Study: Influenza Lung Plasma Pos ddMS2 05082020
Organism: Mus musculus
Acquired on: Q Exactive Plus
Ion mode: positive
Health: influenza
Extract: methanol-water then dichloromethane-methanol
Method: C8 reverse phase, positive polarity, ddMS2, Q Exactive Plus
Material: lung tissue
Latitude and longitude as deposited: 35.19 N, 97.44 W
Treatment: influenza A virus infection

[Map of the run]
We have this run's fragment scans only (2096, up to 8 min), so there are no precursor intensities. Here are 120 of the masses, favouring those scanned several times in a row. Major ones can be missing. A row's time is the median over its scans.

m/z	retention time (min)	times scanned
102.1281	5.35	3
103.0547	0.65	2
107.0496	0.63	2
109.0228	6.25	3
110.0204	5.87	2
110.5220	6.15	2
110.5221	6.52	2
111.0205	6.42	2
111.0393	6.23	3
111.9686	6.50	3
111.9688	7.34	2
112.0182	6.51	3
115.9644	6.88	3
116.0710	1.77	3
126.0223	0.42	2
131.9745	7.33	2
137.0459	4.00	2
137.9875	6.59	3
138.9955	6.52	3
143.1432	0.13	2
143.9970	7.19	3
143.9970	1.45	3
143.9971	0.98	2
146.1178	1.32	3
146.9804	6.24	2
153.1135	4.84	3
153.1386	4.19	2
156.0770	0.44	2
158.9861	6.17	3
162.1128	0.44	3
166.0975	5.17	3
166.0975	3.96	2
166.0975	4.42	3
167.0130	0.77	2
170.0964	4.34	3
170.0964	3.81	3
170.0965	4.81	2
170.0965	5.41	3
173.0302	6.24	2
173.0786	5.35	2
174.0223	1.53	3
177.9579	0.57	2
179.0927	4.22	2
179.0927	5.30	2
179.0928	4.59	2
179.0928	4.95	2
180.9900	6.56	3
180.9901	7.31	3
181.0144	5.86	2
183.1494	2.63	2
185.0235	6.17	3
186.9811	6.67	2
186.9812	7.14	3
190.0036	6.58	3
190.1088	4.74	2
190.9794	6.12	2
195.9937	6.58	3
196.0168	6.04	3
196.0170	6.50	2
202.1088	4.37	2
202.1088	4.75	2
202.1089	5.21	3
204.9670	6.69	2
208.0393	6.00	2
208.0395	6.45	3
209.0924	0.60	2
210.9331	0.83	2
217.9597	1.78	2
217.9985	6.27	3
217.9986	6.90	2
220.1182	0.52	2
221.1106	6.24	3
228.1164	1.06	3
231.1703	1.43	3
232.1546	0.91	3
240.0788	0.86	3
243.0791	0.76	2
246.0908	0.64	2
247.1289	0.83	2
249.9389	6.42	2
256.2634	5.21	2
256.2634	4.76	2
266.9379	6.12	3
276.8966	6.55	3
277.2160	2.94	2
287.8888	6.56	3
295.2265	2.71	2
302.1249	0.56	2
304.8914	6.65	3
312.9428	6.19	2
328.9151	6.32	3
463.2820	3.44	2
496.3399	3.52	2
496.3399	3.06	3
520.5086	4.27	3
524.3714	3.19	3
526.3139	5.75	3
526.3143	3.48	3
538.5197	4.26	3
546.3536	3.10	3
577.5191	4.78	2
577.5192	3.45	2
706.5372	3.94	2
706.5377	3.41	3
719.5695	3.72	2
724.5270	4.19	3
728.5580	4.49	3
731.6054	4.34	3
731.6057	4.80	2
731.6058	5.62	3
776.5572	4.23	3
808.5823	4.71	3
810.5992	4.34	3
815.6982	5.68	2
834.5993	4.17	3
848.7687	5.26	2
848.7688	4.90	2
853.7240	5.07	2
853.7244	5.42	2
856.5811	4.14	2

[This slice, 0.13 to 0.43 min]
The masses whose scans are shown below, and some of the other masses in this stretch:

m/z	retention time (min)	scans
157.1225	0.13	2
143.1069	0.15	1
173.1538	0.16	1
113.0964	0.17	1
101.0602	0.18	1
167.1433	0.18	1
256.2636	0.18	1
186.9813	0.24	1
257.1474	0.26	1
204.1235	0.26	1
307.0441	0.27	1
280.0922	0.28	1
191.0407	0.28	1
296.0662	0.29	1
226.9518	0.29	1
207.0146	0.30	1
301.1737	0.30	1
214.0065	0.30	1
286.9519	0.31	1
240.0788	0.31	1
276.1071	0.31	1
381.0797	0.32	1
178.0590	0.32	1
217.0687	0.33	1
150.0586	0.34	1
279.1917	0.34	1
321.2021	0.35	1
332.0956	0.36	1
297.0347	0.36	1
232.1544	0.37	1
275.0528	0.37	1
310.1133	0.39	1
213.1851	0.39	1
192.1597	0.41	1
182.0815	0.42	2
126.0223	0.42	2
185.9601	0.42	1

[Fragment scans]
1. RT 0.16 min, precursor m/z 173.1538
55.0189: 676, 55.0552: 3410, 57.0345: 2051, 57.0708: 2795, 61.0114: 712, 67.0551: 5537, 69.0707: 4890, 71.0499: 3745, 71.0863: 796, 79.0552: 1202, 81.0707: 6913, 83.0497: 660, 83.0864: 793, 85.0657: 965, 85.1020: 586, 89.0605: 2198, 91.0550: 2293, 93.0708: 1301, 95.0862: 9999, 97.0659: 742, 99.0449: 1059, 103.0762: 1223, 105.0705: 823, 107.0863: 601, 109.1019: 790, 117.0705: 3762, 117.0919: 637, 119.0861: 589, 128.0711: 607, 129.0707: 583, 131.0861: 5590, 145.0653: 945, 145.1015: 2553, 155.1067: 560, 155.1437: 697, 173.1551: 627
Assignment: The ion is C10H21O2+. Confidence 1.00.
Peaks: 55.0189: C3H3O+; 55.0552: C4H7+; 57.0345: C3H5O+; 57.0708: C4H9+; 67.0551: C5H7+; 69.0707: C5H9+; 71.0499: C4H7O+; 71.0863: C5H11+; 79.0552: C6H7+; 81.0707: C6H9+; 83.0497: C5H7O+; 83.0864: C6H11+ (loss of C4H10O2); 85.0657: C5H9O+ (loss of C5H12O); 85.1020: C6H13+ (loss of C4H8O2); 93.0708: C7H9+; 95.0862: C7H11+; 103.0762: C5H11O2+ (loss of C5H10); 107.0863: C8H11+; 109.1019: C8H13+; 117.0919: C6H13O2+ (loss of C4H8); 155.1437: C10H19O+ (loss of H2O); 173.1551: precursor

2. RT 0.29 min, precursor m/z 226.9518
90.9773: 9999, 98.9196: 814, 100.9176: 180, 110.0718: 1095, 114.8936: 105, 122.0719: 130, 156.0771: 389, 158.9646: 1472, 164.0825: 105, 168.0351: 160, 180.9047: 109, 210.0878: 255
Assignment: Reads as salt cluster ion. Confidence 0.97.

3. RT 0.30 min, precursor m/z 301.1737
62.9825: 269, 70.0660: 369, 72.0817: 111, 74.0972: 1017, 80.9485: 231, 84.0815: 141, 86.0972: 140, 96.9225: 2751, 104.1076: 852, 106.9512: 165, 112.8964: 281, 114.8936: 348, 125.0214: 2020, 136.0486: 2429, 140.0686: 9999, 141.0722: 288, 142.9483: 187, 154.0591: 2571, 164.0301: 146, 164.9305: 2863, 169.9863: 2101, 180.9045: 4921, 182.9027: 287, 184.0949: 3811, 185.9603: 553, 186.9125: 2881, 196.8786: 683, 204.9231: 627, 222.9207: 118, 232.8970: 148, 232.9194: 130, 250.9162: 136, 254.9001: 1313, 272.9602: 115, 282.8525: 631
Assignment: Fragments with one fitting formula: 104.1076 C5H14NO+, 74.0972 C4H12N+. No confident formula. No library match.

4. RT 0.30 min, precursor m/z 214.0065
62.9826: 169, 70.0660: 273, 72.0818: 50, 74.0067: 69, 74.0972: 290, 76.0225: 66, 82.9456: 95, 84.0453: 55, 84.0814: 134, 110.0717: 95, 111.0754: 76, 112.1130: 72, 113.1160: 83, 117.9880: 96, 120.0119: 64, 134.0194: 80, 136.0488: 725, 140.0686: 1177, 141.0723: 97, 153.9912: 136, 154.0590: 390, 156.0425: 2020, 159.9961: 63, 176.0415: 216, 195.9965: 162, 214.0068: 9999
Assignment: No confident formula. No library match.

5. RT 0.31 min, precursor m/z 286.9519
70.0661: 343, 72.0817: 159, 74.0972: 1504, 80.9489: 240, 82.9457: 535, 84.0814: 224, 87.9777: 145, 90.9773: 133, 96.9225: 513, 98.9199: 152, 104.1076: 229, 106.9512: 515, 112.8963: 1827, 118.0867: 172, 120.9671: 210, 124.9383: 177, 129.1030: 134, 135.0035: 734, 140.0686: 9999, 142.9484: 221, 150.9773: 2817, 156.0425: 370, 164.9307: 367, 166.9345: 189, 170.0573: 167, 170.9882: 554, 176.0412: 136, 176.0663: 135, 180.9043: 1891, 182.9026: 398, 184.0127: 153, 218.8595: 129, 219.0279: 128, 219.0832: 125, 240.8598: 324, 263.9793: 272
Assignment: Reads as inorganic or metal-containing ion. This scan alone may not settle the call. Confidence 0.78.

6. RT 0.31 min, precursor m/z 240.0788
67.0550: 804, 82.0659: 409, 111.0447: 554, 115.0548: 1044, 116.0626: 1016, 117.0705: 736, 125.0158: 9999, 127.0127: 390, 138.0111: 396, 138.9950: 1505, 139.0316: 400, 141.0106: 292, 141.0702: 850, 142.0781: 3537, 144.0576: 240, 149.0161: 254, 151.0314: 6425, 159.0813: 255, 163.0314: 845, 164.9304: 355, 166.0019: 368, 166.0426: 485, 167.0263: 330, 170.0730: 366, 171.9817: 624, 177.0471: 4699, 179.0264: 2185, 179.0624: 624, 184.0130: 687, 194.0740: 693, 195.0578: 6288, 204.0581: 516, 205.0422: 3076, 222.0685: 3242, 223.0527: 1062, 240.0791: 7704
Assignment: Likely Hydroxynorketamine, NC1(c2ccccc2Cl)CCCC(O)C1=O (C12H14ClNO2, [M+H]+). Confidence 0.72. Class: Benzene and substituted derivatives.
Chance of each structure for C12H14ClNO2 [M+H]+: Hydroxynorketamine, NC1(c2ccccc2Cl)CCCC(O)C1=O (0.72); 2-amino-2-(2-chlorophenyl)-5-hydroxycyclohexan-1-one, NC1(c2ccccc2Cl)CCC(O)CC1=O (0.05); other (0.23)
Peaks: 67.0550: C5H7+; 82.0659: C5H8N+; 111.0447: C6H7O2+; 115.0548: C9H7+; 116.0626: C9H8+•; 117.0705: C9H9+; 125.0158: C7H6Cl+ chlorobenzyl; 138.9950: C7H4ClO+; 139.0316: C8H8Cl+; 141.0702: C11H9+; 142.0781: C11H10+•; 151.0314: C9H8Cl+ (loss of C3H7NO2); 163.0314: C10H8Cl+ (loss of C2H7NO2); 166.0426: C9H9ClN+ (loss of C3H6O2); 177.0471: C11H10Cl+ (loss of CH5NO2); 179.0264: C10H8ClO+ (loss of C2H7NO); 179.0624: C11H12Cl+ (loss of CH3NO2); 194.0740: C11H13ClN+ (loss of CH2O2); 195.0578: C11H12ClO+ (loss of CH3NO); 204.0581: C12H11ClN+ (loss of 2 H2O); 205.0422: C12H10ClO+ (loss of H2O + NH3); 222.0685: C12H13ClNO+ (loss of H2O); 223.0527: C12H12ClO2+ (loss of NH3); 240.0791: precursor

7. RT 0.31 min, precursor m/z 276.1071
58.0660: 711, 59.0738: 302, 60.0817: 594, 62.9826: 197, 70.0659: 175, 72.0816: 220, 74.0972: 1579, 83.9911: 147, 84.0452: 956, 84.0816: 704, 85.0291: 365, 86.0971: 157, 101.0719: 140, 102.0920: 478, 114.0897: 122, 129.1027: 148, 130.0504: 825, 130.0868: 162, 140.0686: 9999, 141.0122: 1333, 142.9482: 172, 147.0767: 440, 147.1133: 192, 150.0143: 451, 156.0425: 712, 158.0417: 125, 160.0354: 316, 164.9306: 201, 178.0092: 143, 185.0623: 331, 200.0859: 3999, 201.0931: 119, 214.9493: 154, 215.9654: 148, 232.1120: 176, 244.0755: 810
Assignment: Fragments with one fitting formula: 130.0504 C5H8NO3+, 84.0816 C5H10N+, 84.0452 C4H6NO+, 74.0972 C4H12N+, 60.0817 C3H10N+, 58.0660 C3H8N+. No confident formula. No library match.

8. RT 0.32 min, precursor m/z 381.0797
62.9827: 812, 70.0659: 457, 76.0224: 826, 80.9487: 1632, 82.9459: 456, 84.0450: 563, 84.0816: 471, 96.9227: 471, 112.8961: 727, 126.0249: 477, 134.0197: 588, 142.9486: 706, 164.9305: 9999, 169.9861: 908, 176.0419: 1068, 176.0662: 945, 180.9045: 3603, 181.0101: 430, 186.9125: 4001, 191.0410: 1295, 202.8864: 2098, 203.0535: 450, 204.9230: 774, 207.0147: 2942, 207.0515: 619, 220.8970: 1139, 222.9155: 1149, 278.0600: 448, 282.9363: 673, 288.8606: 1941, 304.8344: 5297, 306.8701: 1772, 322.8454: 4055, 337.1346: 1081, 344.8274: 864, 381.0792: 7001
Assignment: Reads as inorganic or metal-containing ion. Confidence 0.80.

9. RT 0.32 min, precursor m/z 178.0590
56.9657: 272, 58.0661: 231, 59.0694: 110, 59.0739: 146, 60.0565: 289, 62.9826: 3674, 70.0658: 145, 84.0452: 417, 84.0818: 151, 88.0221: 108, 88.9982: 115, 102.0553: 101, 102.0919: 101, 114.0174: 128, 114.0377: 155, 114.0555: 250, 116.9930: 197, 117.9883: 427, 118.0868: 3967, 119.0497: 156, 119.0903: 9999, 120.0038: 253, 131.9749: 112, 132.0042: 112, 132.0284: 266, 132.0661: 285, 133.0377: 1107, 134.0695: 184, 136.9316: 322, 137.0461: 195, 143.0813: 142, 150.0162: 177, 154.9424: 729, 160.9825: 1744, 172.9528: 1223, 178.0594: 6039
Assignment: The ion is C6H9N3NaO2+. Much of the strong signal is not assigned to this ion.

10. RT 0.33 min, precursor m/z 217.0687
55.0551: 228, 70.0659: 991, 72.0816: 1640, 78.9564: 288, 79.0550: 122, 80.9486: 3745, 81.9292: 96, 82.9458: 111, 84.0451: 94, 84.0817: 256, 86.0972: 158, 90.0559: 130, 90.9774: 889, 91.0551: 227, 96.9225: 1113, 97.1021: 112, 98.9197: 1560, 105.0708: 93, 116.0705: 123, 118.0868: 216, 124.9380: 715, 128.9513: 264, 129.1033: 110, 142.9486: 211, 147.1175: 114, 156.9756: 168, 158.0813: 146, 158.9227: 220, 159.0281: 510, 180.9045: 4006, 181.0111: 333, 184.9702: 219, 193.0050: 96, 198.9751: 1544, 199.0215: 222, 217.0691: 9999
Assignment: Reads as inorganic or metal-containing ion. This scan alone may not settle the call. Confidence 0.78.

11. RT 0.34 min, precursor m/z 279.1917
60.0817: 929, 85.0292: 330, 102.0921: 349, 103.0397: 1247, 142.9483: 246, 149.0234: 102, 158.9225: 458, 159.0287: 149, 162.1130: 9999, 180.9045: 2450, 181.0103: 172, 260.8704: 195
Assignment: Tentative composition C12H27N2O5+. Another ion of the same compound would help confirm this. Confidence 0.69.
Peaks: 60.0817: C3H10N+; 103.0397: C4H7O3+; 162.1130: C7H16NO3+

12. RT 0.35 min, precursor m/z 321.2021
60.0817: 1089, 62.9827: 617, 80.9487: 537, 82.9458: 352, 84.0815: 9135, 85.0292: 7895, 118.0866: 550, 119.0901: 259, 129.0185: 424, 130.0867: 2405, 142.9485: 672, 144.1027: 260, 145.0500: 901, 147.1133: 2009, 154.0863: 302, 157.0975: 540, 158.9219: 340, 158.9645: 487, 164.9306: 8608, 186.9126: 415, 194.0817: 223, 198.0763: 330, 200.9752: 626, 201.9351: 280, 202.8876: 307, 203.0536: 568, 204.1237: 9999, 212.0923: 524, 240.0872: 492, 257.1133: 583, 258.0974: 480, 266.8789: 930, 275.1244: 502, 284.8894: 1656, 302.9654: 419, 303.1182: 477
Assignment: Fragments with one fitting formula: 147.1133 C6H15N2O2+, 118.0866 C5H12NO2+, 85.0292 C4H5O2+, 84.0815 C5H10N+, 60.0817 C3H10N+. Possible markers: 85.0292 (the acylcarnitine marker), 84.0815 (lysine or pipecolate immonium). No confident formula. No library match.

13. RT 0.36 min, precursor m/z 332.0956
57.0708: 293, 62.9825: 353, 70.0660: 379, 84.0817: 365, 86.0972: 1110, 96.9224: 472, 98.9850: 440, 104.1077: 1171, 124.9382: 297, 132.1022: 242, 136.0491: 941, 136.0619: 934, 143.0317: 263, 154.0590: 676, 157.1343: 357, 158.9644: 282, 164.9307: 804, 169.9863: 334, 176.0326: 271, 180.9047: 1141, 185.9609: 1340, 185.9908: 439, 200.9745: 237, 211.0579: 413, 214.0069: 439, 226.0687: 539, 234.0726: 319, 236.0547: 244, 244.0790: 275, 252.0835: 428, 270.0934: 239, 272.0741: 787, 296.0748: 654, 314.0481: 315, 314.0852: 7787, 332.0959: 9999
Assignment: Likely N-acetylneuraminate, CC(=O)NC1C(O)CC(O)(C(=O)O)OC1C(O)C(O)CO or a close isomer (C11H19NO9, [M+Na]+). Confidence 0.82. Class: Organooxygen compounds.
Chance of each structure for C11H19NO9 [M+Na]+: N-acetylneuraminate, CC(=O)NC1C(O)CC(O)(C(=O)O)OC1C(O)C(O)CO (0.30); CC(=O)N(O)C1C(O)CC(O)(C(=O)O)OC1CC(O)CO (0.11); CC(=O)NC1CC(O)(C(=O)O)OC(C(O)C(O)CO)C1O (0.09); CC(=O)NC(O)(CC(=O)C(=O)O)CC(O)C(O)C(O)CO (0.08); other (0.42)
Peaks: 70.0660: C4H8N+; 84.0817: C5H10N+; 86.0972: C5H12N+; 104.1077: C5H14NO+; 136.0619: C4H10NO4+; 314.0852: C11H17NNaO8+ (loss of H2O); 332.0959: precursor

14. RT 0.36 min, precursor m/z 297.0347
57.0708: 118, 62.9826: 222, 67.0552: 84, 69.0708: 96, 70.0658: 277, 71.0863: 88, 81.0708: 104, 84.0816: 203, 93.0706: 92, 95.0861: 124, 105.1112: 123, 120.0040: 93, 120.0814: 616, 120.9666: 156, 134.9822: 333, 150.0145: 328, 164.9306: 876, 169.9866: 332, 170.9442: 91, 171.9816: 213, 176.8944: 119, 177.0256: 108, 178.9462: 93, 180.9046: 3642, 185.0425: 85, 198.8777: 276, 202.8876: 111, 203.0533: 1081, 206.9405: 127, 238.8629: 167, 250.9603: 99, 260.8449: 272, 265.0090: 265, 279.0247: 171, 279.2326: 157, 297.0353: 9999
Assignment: Fragments with one fitting formula: 84.0816 C5H10N+, 70.0658 C4H8N+. No confident formula. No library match.

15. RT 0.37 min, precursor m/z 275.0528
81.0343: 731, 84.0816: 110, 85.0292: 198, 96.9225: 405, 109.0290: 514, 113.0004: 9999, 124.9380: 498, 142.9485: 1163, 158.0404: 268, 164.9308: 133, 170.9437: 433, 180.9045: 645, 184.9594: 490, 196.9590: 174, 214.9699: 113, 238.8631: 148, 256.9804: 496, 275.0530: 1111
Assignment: Tentatively COP(=O)(O)OC1C(O)C(O)C(O)C(O)C1O (C7H15O9P, [M+H]+). Confidence 0.69.
Chance of each structure for C7H15O9P [M+H]+: COP(=O)(O)OC1C(O)C(O)C(O)C(O)C1O (0.69); other (0.31)
Peaks: 81.0343: C5H5O+; 109.0290: C6H5O2+; 113.0004: CH6O4P+; 275.0530: precursor

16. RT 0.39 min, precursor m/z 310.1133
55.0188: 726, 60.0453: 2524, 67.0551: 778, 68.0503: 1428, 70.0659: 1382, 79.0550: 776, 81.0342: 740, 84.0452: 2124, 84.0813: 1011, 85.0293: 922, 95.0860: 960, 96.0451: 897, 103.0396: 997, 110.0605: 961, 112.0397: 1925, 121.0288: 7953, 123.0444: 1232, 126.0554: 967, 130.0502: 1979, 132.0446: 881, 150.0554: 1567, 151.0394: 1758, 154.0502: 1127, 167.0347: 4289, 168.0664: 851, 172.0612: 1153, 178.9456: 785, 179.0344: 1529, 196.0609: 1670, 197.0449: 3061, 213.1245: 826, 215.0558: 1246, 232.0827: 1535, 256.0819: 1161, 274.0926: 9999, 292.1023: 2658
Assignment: Appears at about the same time as scan 13, and together they fit one molecule, C11H19NO9, as [M+Na]+ there and [M+H]+ here. Level 2: N-acetylneuraminate | C11H19NO9 | [M+H]+ | CC(=O)NC1C(O)CC(O)(C(=O)O)OC1C(O)C(O)CO Could also be Aceneuramic acid (CC(=O)NC(C(O)CC(=O)C(=O)O)C(O)C(O)C(O)CO). Class: Organooxygen compounds.
Peaks: 60.0453: C2H6NO+; 68.0503: C4H6N+; 81.0342: C5H5O+; 84.0452: C4H6NO+; 85.0293: C4H5O2+; 96.0451: C5H6NO+; 103.0396: C4H7O3+; 110.0605: C6H8NO+; 112.0397: C5H6NO2+; 121.0288: C7H5O2+; 123.0444: C7H7O2+; 126.0554: C6H8NO2+; 130.0502: C5H8NO3+; 150.0554: C8H8NO2+; 151.0394: C8H7O3+; 154.0502: C7H8NO3+; 167.0347: C8H7O4+; 168.0664: C8H10NO3+; 172.0612: C7H10NO4+; 179.0344: C9H7O4+; 196.0609: C9H10NO4+; 197.0449: C9H9O5+; 215.0558: C9H11O6+; 232.0827: C9H14NO6+ (loss of C2H6O3); 256.0819: C11H14NO6+ (loss of 3 H2O); 274.0926: C11H16NO7+ (loss of 2 H2O)

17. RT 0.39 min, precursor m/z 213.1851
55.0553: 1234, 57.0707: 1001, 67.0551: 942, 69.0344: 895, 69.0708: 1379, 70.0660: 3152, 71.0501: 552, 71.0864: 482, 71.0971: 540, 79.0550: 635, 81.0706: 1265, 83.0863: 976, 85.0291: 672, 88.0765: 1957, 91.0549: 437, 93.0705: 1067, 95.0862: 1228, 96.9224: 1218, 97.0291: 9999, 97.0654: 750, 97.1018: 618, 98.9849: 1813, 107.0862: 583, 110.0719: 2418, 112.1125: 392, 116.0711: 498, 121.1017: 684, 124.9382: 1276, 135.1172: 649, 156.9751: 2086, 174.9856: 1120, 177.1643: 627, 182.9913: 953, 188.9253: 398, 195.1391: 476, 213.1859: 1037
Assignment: Fragments with one fitting formula: 97.1018 C7H13+, 97.0654 C6H9O+, 95.0862 C7H11+, 85.0291 C4H5O2+, 83.0863 C6H11+, 81.0706 C6H9+, 71.0501 C4H7O+, 69.0708 C5H9+, 69.0344 C4H5O+, 67.0551 C5H7+, 57.0707 C4H9+, 55.0553 C4H7+. No confident formula. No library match.

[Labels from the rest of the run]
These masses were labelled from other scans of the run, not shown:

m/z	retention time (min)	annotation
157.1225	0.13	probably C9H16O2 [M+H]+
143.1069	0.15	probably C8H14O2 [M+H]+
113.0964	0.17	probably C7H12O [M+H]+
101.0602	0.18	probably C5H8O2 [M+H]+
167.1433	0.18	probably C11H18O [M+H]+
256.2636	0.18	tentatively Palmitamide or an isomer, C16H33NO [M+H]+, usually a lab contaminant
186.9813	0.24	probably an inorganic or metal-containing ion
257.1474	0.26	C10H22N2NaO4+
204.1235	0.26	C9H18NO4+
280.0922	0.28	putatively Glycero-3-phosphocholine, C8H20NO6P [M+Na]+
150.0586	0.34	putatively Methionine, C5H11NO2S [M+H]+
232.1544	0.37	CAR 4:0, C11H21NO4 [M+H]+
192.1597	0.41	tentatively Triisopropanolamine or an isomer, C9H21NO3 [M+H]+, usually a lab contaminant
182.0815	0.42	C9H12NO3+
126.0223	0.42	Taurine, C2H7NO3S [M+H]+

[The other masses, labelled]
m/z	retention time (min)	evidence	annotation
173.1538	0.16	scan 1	C10H21O2+
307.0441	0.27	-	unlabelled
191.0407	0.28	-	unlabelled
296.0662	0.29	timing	probably [M+K]+ of the molecule that gives 280.0922 (putatively Glycero-3-phosphocholine)
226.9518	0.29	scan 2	probably a salt cluster ion
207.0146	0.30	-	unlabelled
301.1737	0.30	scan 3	unlabelled
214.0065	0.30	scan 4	unlabelled
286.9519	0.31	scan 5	probably an inorganic or metal-containing ion
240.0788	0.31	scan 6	likely Hydroxynorketamine, C12H14ClNO2 [M+H]+
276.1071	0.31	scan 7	unlabelled
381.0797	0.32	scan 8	probably an inorganic or metal-containing ion
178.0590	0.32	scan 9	probably C6H9N3NaO2+ (the spectrum may be mixed)
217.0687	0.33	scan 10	probably an inorganic or metal-containing ion
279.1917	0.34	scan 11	tentatively C12H27N2O5+
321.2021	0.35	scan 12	unlabelled
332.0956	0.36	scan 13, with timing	probably [M+Na]+ of the molecule that gives 310.1133 (putatively N-acetylneuraminate or an isomer)
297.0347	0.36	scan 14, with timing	probably [M+Na]+ of the molecule that gives 275.0528 (tentatively COP(=O)(O)OC1C(O)C(O)C(O)C(O)C1O)
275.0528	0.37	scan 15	tentatively COP(=O)(O)OC1C(O)C(O)C(O)C(O)C1O, C7H15O9P [M+H]+
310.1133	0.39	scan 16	putatively N-acetylneuraminate or an isomer, C11H19NO9 [M+H]+
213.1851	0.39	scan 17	unlabelled
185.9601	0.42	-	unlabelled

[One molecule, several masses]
- At 0.28 min, 2 masses probably come from one molecule, putatively Glycero-3-phosphocholine (C8H20NO6P): 280.0922 [M+Na]+ and 296.0662 [M+K]+.
- At 0.37 min, 2 masses probably come from one molecule, tentatively COP(=O)(O)OC1C(O)C(O)C(O)C(O)C1O (C7H15O9P): 275.0528 [M+H]+ and 297.0347 [M+Na]+.
- At 0.39 min, 2 masses probably come from one molecule, putatively N-acetylneuraminate or an isomer (C11H19NO9): 310.1133 [M+H]+ and 332.0956 [M+Na]+.